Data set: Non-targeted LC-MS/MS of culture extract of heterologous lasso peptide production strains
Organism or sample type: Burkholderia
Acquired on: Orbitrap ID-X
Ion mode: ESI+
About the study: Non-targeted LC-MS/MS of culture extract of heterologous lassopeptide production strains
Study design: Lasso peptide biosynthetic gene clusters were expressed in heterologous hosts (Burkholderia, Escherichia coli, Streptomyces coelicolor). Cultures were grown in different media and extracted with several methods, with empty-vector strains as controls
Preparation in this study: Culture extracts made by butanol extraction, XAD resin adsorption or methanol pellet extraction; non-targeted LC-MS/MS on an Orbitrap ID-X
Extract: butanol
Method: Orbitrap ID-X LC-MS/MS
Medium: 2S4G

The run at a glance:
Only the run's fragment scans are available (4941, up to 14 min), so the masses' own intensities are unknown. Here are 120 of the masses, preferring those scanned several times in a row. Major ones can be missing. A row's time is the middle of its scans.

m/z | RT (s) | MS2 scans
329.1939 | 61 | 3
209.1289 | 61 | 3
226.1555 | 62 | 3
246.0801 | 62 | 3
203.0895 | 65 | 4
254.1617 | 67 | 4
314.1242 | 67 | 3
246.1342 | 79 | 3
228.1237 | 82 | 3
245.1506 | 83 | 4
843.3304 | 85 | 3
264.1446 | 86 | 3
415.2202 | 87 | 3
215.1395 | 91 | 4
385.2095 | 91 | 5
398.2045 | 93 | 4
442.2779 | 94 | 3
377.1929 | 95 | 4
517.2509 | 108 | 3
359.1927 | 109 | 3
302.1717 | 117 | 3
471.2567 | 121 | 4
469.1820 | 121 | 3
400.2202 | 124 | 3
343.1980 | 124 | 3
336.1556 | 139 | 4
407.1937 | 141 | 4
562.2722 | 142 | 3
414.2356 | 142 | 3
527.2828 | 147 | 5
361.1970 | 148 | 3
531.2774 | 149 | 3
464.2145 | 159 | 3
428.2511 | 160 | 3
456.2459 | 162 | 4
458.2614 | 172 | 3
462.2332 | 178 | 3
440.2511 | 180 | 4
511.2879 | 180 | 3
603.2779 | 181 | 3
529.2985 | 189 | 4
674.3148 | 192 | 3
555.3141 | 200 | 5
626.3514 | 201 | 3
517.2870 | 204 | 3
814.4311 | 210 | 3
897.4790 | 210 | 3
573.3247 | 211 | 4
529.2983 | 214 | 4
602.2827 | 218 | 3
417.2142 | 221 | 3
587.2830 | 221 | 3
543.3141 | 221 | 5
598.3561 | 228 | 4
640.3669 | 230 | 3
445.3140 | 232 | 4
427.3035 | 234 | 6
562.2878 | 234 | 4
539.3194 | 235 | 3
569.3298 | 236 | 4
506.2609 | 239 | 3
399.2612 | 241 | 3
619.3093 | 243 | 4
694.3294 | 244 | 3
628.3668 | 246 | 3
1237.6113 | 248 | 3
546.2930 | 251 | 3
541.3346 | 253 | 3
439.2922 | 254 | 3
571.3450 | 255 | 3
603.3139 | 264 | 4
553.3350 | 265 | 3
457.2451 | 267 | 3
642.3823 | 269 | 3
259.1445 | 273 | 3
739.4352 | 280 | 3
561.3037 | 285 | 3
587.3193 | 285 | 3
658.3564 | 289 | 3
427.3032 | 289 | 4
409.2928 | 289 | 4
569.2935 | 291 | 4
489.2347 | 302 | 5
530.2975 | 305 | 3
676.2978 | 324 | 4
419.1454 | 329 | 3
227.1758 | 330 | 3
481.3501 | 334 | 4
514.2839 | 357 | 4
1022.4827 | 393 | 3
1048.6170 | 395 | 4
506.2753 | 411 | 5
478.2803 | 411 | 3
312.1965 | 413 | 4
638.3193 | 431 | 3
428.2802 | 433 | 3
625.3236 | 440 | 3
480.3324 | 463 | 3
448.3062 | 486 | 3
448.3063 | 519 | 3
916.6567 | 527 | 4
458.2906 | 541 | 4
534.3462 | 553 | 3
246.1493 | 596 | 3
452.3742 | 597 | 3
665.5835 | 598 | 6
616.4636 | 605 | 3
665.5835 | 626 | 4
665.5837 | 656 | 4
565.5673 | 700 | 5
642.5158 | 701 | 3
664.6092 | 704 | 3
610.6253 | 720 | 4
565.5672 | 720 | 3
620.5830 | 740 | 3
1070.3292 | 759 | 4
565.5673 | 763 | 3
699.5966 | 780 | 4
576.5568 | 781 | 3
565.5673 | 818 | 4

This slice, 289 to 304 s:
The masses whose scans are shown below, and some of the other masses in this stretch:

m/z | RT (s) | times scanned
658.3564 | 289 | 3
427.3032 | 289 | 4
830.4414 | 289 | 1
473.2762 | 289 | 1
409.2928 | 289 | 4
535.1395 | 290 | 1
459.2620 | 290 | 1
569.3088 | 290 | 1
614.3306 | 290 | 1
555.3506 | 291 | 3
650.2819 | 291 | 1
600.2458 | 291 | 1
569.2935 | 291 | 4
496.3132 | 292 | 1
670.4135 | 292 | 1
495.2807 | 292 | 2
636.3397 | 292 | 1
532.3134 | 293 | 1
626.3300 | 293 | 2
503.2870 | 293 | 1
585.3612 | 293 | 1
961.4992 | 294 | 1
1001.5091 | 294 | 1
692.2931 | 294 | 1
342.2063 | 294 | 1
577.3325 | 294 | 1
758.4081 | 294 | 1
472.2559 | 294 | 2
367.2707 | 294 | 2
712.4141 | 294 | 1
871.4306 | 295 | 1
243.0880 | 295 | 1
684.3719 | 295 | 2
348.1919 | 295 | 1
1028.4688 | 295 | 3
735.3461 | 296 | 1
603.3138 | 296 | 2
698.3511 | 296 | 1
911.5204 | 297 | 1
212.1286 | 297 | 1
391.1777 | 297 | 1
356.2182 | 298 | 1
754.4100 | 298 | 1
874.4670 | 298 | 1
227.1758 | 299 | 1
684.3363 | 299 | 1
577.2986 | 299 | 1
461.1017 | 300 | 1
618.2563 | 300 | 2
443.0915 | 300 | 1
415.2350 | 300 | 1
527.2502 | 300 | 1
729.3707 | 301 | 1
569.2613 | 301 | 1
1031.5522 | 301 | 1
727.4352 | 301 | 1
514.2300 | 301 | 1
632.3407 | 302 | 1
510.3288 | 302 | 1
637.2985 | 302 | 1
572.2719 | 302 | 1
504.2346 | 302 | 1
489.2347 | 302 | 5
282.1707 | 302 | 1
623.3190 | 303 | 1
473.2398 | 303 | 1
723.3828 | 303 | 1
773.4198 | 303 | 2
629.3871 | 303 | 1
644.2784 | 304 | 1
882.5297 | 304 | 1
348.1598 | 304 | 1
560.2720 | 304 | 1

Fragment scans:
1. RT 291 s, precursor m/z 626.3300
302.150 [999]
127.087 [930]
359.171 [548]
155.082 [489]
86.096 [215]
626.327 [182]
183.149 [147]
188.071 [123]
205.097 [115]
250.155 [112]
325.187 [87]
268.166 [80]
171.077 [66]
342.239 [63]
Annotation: Ion C31H44N7O7+, likely [M+H]+ of C31H43N7O7; structure open.
Peaks:
626.327 C31H44N7O7+ precursor
359.171 C18H23N4O4+
342.239 C17H32N3O4+
325.187 C15H25N4O4+
302.150 C16H20N3O3+
268.166 C13H22N3O3+
250.155 C13H20N3O2+
205.097 C11H13N2O2+
188.071 C11H10NO2+
183.149 C10H19N2O+
171.077 C7H11N2O3+
155.082 C7H11N2O2+
127.087 C6H11N2O+
86.096 C5H12N+
Candidates for C31H43N7O7 [M+H]+, with the chance of each:
0.10 CC(C)CC(NC(=O)C1CCCN1C(=O)CN)C(=O)NCC(=O)N1CCCC1C(=O)NC(Cc1c[nH]c2ccccc12)C(=O)O (in silico)
0.05 CCC(C)C(NC(=O)C1CCCN1C(=O)CN)C(=O)NCC(=O)N1CCCC1C(=O)NC(Cc1c[nH]c2ccccc12)C(=O)O (in silico)
0.85 other

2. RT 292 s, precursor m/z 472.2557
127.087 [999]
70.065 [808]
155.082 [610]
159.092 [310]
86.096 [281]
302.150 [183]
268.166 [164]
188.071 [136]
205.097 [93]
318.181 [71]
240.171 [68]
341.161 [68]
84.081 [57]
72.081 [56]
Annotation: Tentatively CC(C)CC(NC(=O)C(Cc1c[nH]c2ccccc12)NC(=O)C1CCCN1C(=O)CN)C(=O)O or a related isomer (C24H33N5O5, [M+H]+). Likely class: Polypeptides.
Peaks:
341.161 C18H21N4O3+
318.181 C17H24N3O3+
302.150 C16H20N3O3+
268.166 C13H22N3O3+
240.171 C12H22N3O2+
205.097 C11H13N2O2+
188.071 C11H10NO2+
159.092 C10H11N2+
155.082 C7H11N2O2+
127.087 C6H11N2O+
86.096 C5H12N+
84.081 C5H10N+
72.081 C4H10N+
70.065 C4H8N+
Candidates for C24H33N5O5 [M+H]+, with the chance of each:
0.06 CC(C)CC(NC(=O)C(Cc1c[nH]c2ccccc12)NC(=O)C1CCCN1C(=O)CN)C(=O)O
0.04 CCC(C)C(NC(=O)C(Cc1c[nH]c2ccccc12)NC(=O)C1CCCN1C(=O)CN)C(=O)O (in silico)
0.90 other

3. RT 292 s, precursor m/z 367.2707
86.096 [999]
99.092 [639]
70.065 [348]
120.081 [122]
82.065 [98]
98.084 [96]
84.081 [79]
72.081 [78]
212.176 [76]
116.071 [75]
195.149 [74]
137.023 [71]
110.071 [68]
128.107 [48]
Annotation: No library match. Ranked ion formulas (unconfirmed): C19H35N4O3+, score 0.53. Top candidate: [M+H]+ of C19H34N4O3. Under C19H35N4O3+: assigned product ions: 212.176 C11H22N3O+, 195.149 C11H19N2O+, 137.023 C7H5O3+, 128.107 C7H14NO+, 120.081 C8H10N+, 116.071 C5H10NO2+, 110.071 C5H8N3+, 99.092 C5H11N2+, 86.096 C5H12N+, 84.081 C5H10N+, 82.065 C5H8N+, 72.081 C4H10N+, 70.065 C4H8N+.

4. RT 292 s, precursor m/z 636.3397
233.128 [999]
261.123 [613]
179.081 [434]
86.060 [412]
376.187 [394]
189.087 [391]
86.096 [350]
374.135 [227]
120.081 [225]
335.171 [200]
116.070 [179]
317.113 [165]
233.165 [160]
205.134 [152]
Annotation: Ion C34H46N5O7+, likely [M+H]+ of C34H45N5O7; structure open. Likely class: Polypeptides.
Peaks:
376.187 C19H26N3O5+
374.135 C18H20N3O6+
335.171 C16H23N4O4+
317.113 C16H17N2O5+
261.123 C14H17N2O3+
233.165 C14H21N2O+
233.128 C13H17N2O2+
205.134 C12H17N2O+
189.087 C7H13N2O4+
179.081 C9H11N2O2+
120.081 C8H10N+
116.070 C5H10NO2+
86.096 C5H12N+
86.060 C4H8NO+

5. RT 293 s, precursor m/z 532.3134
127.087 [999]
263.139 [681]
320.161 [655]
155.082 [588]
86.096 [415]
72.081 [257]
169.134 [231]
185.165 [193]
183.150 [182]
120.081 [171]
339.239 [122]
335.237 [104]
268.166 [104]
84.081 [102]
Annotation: Ion C27H42N5O6+, likely [M+H]+ of C27H41N5O6; structure open. Likely class: Polypeptides. A better scan would help confirm this.
Peaks:
339.239 C17H31N4O3+
335.237 C24H31O+
320.161 C16H22N3O4+
268.166 C13H22N3O3+
263.139 C14H19N2O3+
185.165 C10H21N2O+
183.150 C10H19N2O+
169.134 C9H17N2O+
155.082 C7H11N2O2+
127.087 C6H11N2O+
120.081 C8H10N+
86.096 C5H12N+
84.081 C5H10N+
72.081 C4H10N+

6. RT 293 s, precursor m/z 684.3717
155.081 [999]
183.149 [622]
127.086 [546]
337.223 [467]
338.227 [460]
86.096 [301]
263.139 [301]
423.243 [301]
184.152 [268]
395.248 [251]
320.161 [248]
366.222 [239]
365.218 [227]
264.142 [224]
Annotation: Ion C34H50N7O8+, likely [M+H]+ of C34H49N7O8; structure open. Likely class: Polypeptides.
Peaks:
395.248 C28H31N2+
366.222 C27H28N+
320.161 C16H22N3O4+
264.142 C7H18N7O4+
263.139 C14H19N2O3+
183.149 C10H19N2O+
155.081 C7H11N2O2+
127.086 C6H11N2O+
86.096 C5H12N+
Candidates for C34H49N7O8 [M+H]+, with the chance of each:
0.06 CC(C)CC(NC(=O)C1CCCN1C(=O)CNC(=O)C1CCCN1)C(=O)NCC(=O)N1CCCC1C(=O)NC(Cc1ccccc1)C(=O)O (in silico)
0.06 CCC(C)C(NC(=O)C1CCCN1C(=O)CNC(=O)C1CCCN1)C(=O)NCC(=O)N1CCCC1C(=O)NC(Cc1ccccc1)C(=O)O (in silico)
0.88 other

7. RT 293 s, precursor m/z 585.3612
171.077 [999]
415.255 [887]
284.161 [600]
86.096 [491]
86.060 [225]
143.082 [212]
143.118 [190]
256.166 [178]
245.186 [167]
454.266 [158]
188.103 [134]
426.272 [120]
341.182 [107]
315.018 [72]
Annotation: Ion C27H49N6O8+, likely [M+H]+ of C27H48N6O8; structure open.
Peaks:
454.266 C21H36N5O6+
426.272 C20H36N5O5+
415.255 C19H35N4O6+
341.182 C15H25N4O5+
284.161 C13H22N3O4+
256.166 C12H22N3O3+
245.186 C12H25N2O3+
188.103 C7H14N3O3+
171.077 C7H11N2O3+
143.118 C7H15N2O+
143.082 C6H11N2O2+
86.096 C5H12N+
86.060 C4H8NO+

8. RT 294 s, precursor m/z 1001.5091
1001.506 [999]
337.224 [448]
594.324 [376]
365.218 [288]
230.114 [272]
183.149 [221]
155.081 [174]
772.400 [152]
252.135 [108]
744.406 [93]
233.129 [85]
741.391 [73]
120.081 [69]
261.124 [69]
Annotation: Tentatively CCC(C)C(NC(=O)C1CCCN1C(=O)CNC(=O)C1CCCN1C(=O)C(Cc1ccccc1)NC(=O)C1CCCN1C(=O)C(N)Cc1ccc(O)cc1)C(=O)N1CCCC1C(=O)NC(CC(N)=O)C(=O)O or a related isomer (C50H68N10O12, [M+H]+). Likely class: Carboxylic acids and derivatives.
Peaks:
1001.506 C50H69N10O12+ precursor
261.124 C14H17N2O3+
252.135 C12H18N3O3+
233.129 C13H17N2O2+
230.114 C9H16N3O4+
183.149 C10H19N2O+
155.081 C7H11N2O2+
120.081 C8H10N+
Candidates for C50H68N10O12 [M+H]+, with the chance of each:
0.38 CCC(C)C(NC(=O)C1CCCN1C(=O)CNC(=O)C1CCCN1C(=O)C(Cc1ccccc1)NC(=O)C1CCCN1C(=O)C(N)Cc1ccc(O)cc1)C(=O)N1CCCC1C(=O)NC(CC(N)=O)C(=O)O
0.62 other

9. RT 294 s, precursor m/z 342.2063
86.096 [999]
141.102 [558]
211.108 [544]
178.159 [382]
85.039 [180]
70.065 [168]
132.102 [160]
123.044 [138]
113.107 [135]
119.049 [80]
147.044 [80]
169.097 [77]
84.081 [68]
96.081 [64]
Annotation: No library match. No formula scored well. Small ions: 141.102 C7H13N2O+, 132.102 C6H14NO2+, 123.044 C7H7O2+, 113.107 C6H13N2+, 96.081 C6H10N+, 86.096 C5H12N+, 85.039 C3H5N2O+, 84.081 C5H10N+, 70.065 C4H8N+.

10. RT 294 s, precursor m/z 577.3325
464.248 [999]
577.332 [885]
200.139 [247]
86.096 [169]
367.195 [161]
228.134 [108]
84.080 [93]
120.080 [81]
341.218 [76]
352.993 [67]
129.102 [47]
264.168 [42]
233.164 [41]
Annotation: Ion C26H46N6NaO7+, likely [M+Na]+ of C26H46N6O7; structure open. This ion alone may not settle the call.
Peaks:
577.332 C26H46N6NaO7+ precursor
464.248 C20H35N5NaO6+
341.218 C16H29N4O4+
264.168 C12H23N3NaO2+
233.164 C14H21N2O+
228.134 C10H18N3O3+
200.139 C9H18N3O2+
129.102 C6H13N2O+
120.080 C8H10N+
86.096 C5H12N+
84.080 C5H10N+

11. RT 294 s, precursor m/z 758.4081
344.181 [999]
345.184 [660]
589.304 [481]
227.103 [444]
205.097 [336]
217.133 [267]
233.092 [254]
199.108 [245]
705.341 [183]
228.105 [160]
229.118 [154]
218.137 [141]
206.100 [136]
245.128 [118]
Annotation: Ion C37H56N7O10+, likely [M+H]+ of C37H55N7O10; structure open. A better scan would help confirm this.
Peaks:
345.184 C24H25O2+
344.181 C15H26N3O6+
245.128 C14H17N2O2+
233.092 C12H13N2O3+
229.118 C10H17N2O4+
227.103 C10H15N2O4+
217.133 C13H17N2O+
205.097 C11H13N2O2+
199.108 C9H15N2O3+
Candidates for C37H55N7O10 [M+H]+, with the chance of each:
0.11 CC(NC(=O)C(N)C(C)C)C(=O)N1CCCC1C(=O)NC(Cc1ccccc1)C(=O)N1CCCC1C(=O)NC(CCC(=O)O)C(=O)NC(C(=O)O)C(C)C (in silico)
0.89 other

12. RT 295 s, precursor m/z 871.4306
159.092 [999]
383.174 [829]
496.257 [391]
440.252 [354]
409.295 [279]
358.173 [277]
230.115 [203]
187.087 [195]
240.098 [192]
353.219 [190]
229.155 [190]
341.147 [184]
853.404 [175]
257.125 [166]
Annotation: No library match. No formula scored well. Small ions: 159.092 C10H11N2+.

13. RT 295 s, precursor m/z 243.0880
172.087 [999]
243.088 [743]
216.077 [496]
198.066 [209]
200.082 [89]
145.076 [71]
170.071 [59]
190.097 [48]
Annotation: Neutral formula C12H10N4O2 ([M+H]+); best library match lumichrome, SMILES Cc1cc2nc3nc(O)nc(O)c3nc2cc1C. Class: Pteridines and derivatives.
Peaks:
243.088 C12H11N4O2+ precursor
216.077 C11H10N3O2+
200.082 C11H10N3O+
198.066 C11H8N3O+
172.087 C10H10N3+
170.071 C10H8N3+
145.076 C9H9N2+

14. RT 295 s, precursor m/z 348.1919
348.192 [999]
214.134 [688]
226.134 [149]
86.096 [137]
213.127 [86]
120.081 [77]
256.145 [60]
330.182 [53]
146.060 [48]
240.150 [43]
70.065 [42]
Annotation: Ion formula probably C18H26N3O4+. This ion alone may not settle the call.
Peaks:
348.192 C18H26N3O4+ precursor
330.182 C18H24N3O3+
256.145 C15H18N3O+
240.150 C15H18N3+
226.134 C14H16N3+
214.134 C13H16N3+
146.060 C9H8NO+
120.081 C8H10N+
86.096 C5H12N+
70.065 C4H8N+

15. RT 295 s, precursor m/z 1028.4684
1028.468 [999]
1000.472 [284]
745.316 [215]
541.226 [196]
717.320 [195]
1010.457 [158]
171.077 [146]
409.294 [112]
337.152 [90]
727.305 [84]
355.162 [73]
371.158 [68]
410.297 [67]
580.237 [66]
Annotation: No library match. No formula scored well. Mass differences fit H2O to 1010.457, CO to 1000.472. Small ions: 171.077 C7H11N2O3+.

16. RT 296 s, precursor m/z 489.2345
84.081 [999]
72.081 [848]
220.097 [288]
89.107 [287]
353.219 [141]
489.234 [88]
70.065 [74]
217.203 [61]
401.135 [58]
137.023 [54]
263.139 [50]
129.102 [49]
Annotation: [M+H]+ of C24H32N4O7, probably Cepaciachelin, NCCCCNC(=O)C(CCCCNC(=O)c1cccc(O)c1O)NC(=O)c1cccc(O)c1O. Likely class: Benzene and substituted derivatives.
Peaks:
489.234 C24H33N4O7+ precursor
401.135 C20H21N2O7+ (piece *C(=O)C(CCCCNC(=O)c1cccc(O)c1O)NC(=O)c1cccc(O)c1O)
353.219 C17H29N4O4+
263.139 C14H19N2O3+
220.097 C12H14NO3+
217.203 C10H25N4O+
137.023 C7H5O3+ (piece *C(=O)c1cccc(O)c1O)
129.102 C6H13N2O+
89.107 C4H13N2+ (piece *NCCCCN)
84.081 C5H10N+
72.081 C4H10N+ (piece *CCCCN)
70.065 C4H8N+
Candidates for C24H32N4O7 [M+H]+, with the chance of each:
0.73 Cepaciachelin, NCCCCNC(=O)C(CCCCNC(=O)c1cccc(O)c1O)NC(=O)c1cccc(O)c1O
0.27 other

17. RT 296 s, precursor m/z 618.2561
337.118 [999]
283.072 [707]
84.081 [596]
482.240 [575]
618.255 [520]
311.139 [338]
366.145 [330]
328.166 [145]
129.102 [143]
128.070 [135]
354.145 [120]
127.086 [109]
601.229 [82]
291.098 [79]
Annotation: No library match. Ranked ion formulas (unconfirmed): C32H36N5O8+, score 0.42. Small ions: 129.102 C6H13N2O+, 128.070 C6H10NO2+, 127.086 C6H11N2O+, 84.081 C5H10N+.

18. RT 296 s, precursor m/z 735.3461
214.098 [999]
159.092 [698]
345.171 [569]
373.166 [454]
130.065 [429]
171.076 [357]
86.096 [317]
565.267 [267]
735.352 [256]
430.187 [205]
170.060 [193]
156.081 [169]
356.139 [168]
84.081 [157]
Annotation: Ion formula probably C36H47N8O9+.
Peaks:
735.352 C36H47N8O9+ precursor
565.267 C30H37N4O7+
356.139 C22H18N3O2+
214.098 C12H12N3O+
171.076 C7H11N2O3+
170.060 C11H8NO+
159.092 C10H11N2+
156.081 C11H10N+
130.065 C9H8N+
86.096 C5H12N+
84.081 C5H10N+

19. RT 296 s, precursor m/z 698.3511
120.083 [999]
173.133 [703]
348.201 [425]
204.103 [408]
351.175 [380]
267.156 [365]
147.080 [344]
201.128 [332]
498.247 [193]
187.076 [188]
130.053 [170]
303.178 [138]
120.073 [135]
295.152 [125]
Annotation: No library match. No formula scored well. Small ions: 173.133 C13H17+.

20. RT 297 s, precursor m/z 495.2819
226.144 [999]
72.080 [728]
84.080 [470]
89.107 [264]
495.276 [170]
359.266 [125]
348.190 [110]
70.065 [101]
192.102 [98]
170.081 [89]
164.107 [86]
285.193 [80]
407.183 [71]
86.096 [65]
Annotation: Ion formula probably C24H39N4O7+. This ion alone may not settle the call.
Peaks:
495.276 C24H39N4O7+ precursor
407.183 C20H27N2O7+
359.266 C17H35N4O4+
285.193 C13H25N4O3+
226.144 C12H20NO3+
192.102 C11H14NO2+
170.081 C8H12NO3+
164.107 C10H14NO+
89.107 C4H13N2+
86.096 C5H12N+
84.080 C5H10N+
72.080 C4H10N+
70.065 C4H8N+

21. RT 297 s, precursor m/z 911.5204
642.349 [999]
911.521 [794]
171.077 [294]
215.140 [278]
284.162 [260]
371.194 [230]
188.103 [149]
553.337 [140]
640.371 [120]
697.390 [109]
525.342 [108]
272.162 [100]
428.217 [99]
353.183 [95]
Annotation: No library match. No formula scored well. Small ions: 171.077 C7H11N2O3+.

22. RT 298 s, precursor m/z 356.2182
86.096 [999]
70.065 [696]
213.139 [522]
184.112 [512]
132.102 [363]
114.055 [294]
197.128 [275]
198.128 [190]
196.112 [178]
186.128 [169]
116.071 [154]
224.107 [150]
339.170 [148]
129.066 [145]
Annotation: Ion formula C17H30N3O5+; adduct and structure open. A better scan would help confirm this.
Peaks:
224.107 C15H14NO+
213.139 C14H17N2+
198.128 C14H16N+
197.128 C10H17N2O2+
196.112 C14H14N+
186.128 C13H16N+
184.112 C13H14N+
132.102 C6H14NO2+
129.066 C5H9N2O2+
116.071 C5H10NO2+
114.055 C5H8NO2+
86.096 C5H12N+
70.065 C4H8N+

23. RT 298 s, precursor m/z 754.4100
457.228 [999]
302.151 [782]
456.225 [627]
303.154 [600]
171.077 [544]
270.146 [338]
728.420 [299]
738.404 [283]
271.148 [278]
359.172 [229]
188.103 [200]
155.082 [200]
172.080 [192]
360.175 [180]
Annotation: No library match. No formula scored well. Small ions: 171.077 C7H11N2O3+, 155.082 C7H11N2O2+.

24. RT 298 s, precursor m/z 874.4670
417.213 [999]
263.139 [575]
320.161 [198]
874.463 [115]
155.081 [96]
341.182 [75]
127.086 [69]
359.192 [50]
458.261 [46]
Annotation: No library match. No formula scored well. Small ions: 155.081 C7H11N2O2+, 127.086 C6H11N2O+.

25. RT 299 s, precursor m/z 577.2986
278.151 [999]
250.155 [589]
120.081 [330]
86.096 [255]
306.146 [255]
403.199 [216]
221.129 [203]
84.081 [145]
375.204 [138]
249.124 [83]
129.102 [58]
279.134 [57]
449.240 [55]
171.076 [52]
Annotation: Ion C27H41N6O8+, likely [M+H]+ of C27H40N6O8; structure open. A better scan would help confirm this.
Peaks:
449.240 C22H33N4O6+
375.204 C19H27N4O4+
306.146 C15H20N3O4+
279.134 C14H19N2O4+
278.151 C14H20N3O3+
250.155 C13H20N3O2+
249.124 C13H17N2O3+
221.129 C12H17N2O2+
171.076 C7H11N2O3+
129.102 C6H13N2O+
120.081 C8H10N+
86.096 C5H12N+
84.081 C5H10N+

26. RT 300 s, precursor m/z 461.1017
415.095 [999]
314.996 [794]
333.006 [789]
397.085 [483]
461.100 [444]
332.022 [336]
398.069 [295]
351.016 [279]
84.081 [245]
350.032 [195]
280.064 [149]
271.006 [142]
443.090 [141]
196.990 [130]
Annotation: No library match. Ranked ion formulas (unconfirmed): C21H21N2O8S+, score 0.71. Top candidate: [M+H]+ of C21H20N2O8S. Under C21H21N2O8S+: assigned ions: 443.090 C21H19N2O7S+, 415.095 C20H19N2O6S+, 398.069 C20H16NO6S+, 397.085 C20H17N2O5S+, 351.016 C15H11O8S+, 350.032 C15H12NO7S+, 333.006 C15H9O7S+, 332.022 C15H10NO6S+, 280.064 C13H14NO4S+, 196.990 C8H5O4S+, 84.081 C5H10N+. Mass differences fit H2O to 443.090, CH2O2 to 415.095, CH2O2 + H2O to 397.085.

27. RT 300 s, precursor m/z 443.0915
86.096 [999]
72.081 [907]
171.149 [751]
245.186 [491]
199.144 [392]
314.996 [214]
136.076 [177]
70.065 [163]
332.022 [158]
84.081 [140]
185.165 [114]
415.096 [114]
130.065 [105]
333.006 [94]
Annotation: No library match. No formula scored well. Mass differences fit CO to 415.096. Small ions: 171.149 C9H19N2O+, 136.076 C8H10NO+, 130.065 C9H8N+, 86.096 C5H12N+, 84.081 C5H10N+, 72.081 C4H10N+, 70.065 C4H8N+.

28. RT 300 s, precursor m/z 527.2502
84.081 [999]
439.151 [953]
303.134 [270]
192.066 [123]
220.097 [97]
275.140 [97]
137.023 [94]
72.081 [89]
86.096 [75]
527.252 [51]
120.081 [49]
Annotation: Ion formula probably C27H35N4O7+.
Peaks:
527.252 C27H35N4O7+ precursor
439.151 C23H23N2O7+
303.134 C16H19N2O4+
275.140 C15H19N2O3+
220.097 C12H14NO3+
192.066 C10H10NO3+
137.023 C7H5O3+
120.081 C8H10N+
86.096 C5H12N+
84.081 C5H10N+
72.081 C4H10N+

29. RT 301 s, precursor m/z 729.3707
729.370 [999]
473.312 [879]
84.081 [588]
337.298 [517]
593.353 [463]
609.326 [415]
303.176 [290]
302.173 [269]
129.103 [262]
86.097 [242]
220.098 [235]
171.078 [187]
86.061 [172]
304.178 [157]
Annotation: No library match. No formula scored well. Small ions: 84.081 C5H10N+.

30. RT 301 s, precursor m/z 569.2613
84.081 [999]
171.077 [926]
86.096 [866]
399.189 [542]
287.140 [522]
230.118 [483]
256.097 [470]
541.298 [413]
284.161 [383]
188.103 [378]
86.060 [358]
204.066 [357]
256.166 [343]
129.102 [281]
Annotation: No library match. Ranked ion formulas (unconfirmed): C29H37N4O8+, score 0.10. Small ions: 171.077 C7H11N2O3+, 129.102 C6H13N2O+, 86.096 C5H12N+, 86.060 C4H8NO+, 84.081 C5H10N+.

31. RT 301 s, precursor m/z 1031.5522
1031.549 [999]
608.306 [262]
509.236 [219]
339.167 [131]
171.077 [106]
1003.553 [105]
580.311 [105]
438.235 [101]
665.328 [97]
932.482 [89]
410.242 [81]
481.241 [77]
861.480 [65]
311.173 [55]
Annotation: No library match. No formula scored well. Small ions: 171.077 C7H11N2O3+.

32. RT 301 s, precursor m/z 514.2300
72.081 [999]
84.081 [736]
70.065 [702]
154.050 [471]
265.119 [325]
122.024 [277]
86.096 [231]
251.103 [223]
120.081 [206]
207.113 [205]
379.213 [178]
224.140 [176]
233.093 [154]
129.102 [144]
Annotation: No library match. Ranked ion formulas (unconfirmed): C25H32N5O7+, score 0.20. Small ions: 154.050 C7H8NO3+, 129.102 C6H13N2O+, 120.081 C8H10N+, 86.096 C5H12N+, 84.081 C5H10N+, 72.081 C4H10N+, 70.065 C4H8N+.

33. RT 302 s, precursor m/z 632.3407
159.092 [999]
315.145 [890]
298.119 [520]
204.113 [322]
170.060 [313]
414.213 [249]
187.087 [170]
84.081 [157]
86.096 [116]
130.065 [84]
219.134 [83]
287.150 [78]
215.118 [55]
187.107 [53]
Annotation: Ion C30H46N7O8+, likely [M+H]+ of C30H45N7O8; structure open.
Peaks:
298.119 C16H16N3O3+
287.150 C15H19N4O2+
219.134 C9H19N2O4+
215.118 C13H15N2O+
204.113 C11H14N3O+
187.107 C8H15N2O3+
187.087 C11H11N2O+
170.060 C11H8NO+
159.092 C10H11N2+
130.065 C9H8N+
86.096 C5H12N+
84.081 C5H10N+
Candidates for C30H45N7O8 [M+H]+, with the chance of each:
0.14 CC(NC(=O)C(Cc1c[nH]c2ccccc12)NC(=O)C(CCC(=O)O)NC(=O)C(N)C(C)C)C(=O)NC(CCCCN)C(=O)O
0.03 CC(C)CC(NC(=O)CN)C(=O)NC(Cc1c[nH]c2ccccc12)C(=O)NC(CCC(=O)O)C(=O)NC(CCCCN)C(=O)O
0.03 CC(NC(=O)C(CCC(=O)O)NC(=O)C(N)Cc1c[nH]c2ccccc12)C(=O)NC(CCCCN)C(=O)NC(C(=O)O)C(C)C (in silico)
0.80 other

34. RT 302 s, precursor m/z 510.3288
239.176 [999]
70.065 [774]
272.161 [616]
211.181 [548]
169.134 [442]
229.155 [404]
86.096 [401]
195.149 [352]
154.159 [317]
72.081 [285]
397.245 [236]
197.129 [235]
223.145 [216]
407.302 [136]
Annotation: Ion C25H44N5O6+, likely [M+H]+ of C25H43N5O6; structure open.
Peaks:
407.302 C22H39N4O3+
397.245 C19H33N4O5+
272.161 C12H22N3O4+
239.176 C13H23N2O2+
229.155 C11H21N2O3+
223.145 C12H19N2O2+
211.181 C12H23N2O+
197.129 C10H17N2O2+
195.149 C11H19N2O+
169.134 C9H17N2O+
154.159 C10H20N+
86.096 C5H12N+
72.081 C4H10N+
70.065 C4H8N+

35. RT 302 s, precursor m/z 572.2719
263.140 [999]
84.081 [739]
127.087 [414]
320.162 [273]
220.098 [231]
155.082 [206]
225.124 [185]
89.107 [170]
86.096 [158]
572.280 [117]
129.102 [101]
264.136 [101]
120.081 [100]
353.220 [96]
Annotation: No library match. Ranked ion formulas (unconfirmed): C28H38N5O8+, score 0.10. Small ions: 155.082 C7H11N2O2+, 129.102 C6H13N2O+, 127.087 C6H11N2O+, 120.081 C8H10N+, 89.107 C4H13N2+, 86.096 C5H12N+, 84.081 C5H10N+.

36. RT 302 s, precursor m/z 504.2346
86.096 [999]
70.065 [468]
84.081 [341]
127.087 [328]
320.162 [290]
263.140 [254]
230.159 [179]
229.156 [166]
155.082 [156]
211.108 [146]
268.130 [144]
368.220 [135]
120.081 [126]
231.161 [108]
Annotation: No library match. Ranked ion formulas (unconfirmed): C25H34N3O8+, score 0.40. Small ions: 155.082 C7H11N2O2+, 127.087 C6H11N2O+, 120.081 C8H10N+, 86.096 C5H12N+, 84.081 C5H10N+, 70.065 C4H8N+.

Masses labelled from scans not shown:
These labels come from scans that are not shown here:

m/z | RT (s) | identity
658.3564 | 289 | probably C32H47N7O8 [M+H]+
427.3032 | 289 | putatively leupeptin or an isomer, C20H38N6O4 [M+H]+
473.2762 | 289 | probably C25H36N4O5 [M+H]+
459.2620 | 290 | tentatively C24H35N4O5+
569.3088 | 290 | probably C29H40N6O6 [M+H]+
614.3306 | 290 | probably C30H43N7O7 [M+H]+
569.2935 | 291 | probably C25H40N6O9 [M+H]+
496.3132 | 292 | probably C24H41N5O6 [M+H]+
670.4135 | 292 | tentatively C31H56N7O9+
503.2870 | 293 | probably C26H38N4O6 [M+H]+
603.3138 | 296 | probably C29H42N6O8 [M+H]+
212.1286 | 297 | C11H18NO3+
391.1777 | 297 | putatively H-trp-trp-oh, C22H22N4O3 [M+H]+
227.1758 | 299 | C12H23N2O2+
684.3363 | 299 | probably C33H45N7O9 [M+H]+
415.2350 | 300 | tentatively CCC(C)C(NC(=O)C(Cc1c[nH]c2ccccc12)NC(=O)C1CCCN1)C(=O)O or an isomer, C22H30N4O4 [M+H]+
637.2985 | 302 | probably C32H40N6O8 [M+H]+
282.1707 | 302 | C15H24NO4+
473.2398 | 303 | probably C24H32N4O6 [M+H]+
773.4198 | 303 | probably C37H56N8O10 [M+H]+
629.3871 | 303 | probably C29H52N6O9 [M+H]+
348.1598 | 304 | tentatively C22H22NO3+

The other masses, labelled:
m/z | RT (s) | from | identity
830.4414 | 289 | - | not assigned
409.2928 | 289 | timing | probably [M+H-H2O]+ of the molecule that gives 427.3032 (putatively leupeptin or an isomer)
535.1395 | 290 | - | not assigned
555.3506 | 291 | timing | probably [M+H]+ of the molecule that gives 577.3325 (C26H46N6O7)
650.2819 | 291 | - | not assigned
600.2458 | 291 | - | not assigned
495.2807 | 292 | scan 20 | tentatively C24H39N4O7+
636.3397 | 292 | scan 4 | probably C34H45N5O7 [M+H]+
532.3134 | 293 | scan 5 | probably C27H41N5O6 [M+H]+
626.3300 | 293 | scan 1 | probably C31H43N7O7 [M+H]+
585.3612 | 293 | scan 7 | probably C27H48N6O8 [M+H]+
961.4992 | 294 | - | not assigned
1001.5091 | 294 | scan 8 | tentatively CCC(C)C(NC(=O)C1CCCN1C(=O)CNC(=O)C1CCCN1C(=O)C(Cc1ccccc1)NC(=O)C1CCCN1C(=O)C(N)Cc1ccc(O)cc1)C(=O)N1CCCC1C(=O)NC(CC(N)=O)C(=O)O or an isomer, C50H68N10O12 [M+H]+
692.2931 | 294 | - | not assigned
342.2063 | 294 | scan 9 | not assigned
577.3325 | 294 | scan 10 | probably C26H46N6O7 [M+Na]+
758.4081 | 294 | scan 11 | probably C37H55N7O10 [M+H]+
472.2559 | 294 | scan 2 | tentatively CC(C)CC(NC(=O)C(Cc1c[nH]c2ccccc12)NC(=O)C1CCCN1C(=O)CN)C(=O)O or an isomer, C24H33N5O5 [M+H]+
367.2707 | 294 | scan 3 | not assigned
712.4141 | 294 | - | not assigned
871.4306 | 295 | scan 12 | not assigned
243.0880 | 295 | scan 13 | putatively lumichrome, C12H10N4O2 [M+H]+
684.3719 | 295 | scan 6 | probably C34H49N7O8 [M+H]+
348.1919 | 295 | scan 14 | tentatively C18H26N3O4+
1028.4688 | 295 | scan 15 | not assigned
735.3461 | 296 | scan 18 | tentatively C36H47N8O9+
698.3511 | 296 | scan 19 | not assigned
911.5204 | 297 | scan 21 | not assigned
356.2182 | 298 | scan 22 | probably C17H30N3O5+
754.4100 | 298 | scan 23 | not assigned
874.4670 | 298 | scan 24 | not assigned
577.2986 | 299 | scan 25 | probably C27H40N6O8 [M+H]+
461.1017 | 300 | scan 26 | not assigned
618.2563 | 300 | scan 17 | not assigned
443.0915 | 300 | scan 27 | not assigned
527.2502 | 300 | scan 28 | tentatively C27H35N4O7+
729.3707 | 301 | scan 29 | not assigned
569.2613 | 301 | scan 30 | not assigned
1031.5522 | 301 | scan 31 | not assigned
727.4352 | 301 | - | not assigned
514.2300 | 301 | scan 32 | not assigned
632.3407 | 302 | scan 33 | probably C30H45N7O8 [M+H]+
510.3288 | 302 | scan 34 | probably C25H43N5O6 [M+H]+
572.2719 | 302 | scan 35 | not assigned
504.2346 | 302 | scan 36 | not assigned
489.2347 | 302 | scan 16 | likely Cepaciachelin, C24H32N4O7 [M+H]+
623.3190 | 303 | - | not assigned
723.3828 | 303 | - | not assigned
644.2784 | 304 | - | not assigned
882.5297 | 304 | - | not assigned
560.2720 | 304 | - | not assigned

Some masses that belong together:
- At 289 s, 2 masses probably come from one molecule, putatively leupeptin or an isomer (C20H38N6O4): 427.3032 [M+H]+ and 409.2928 [M+H-H2O]+.
- At 294 s, 2 masses probably come from one molecule, C26H46N6O7: 577.3325 [M+Na]+ and 555.3506 [M+H]+.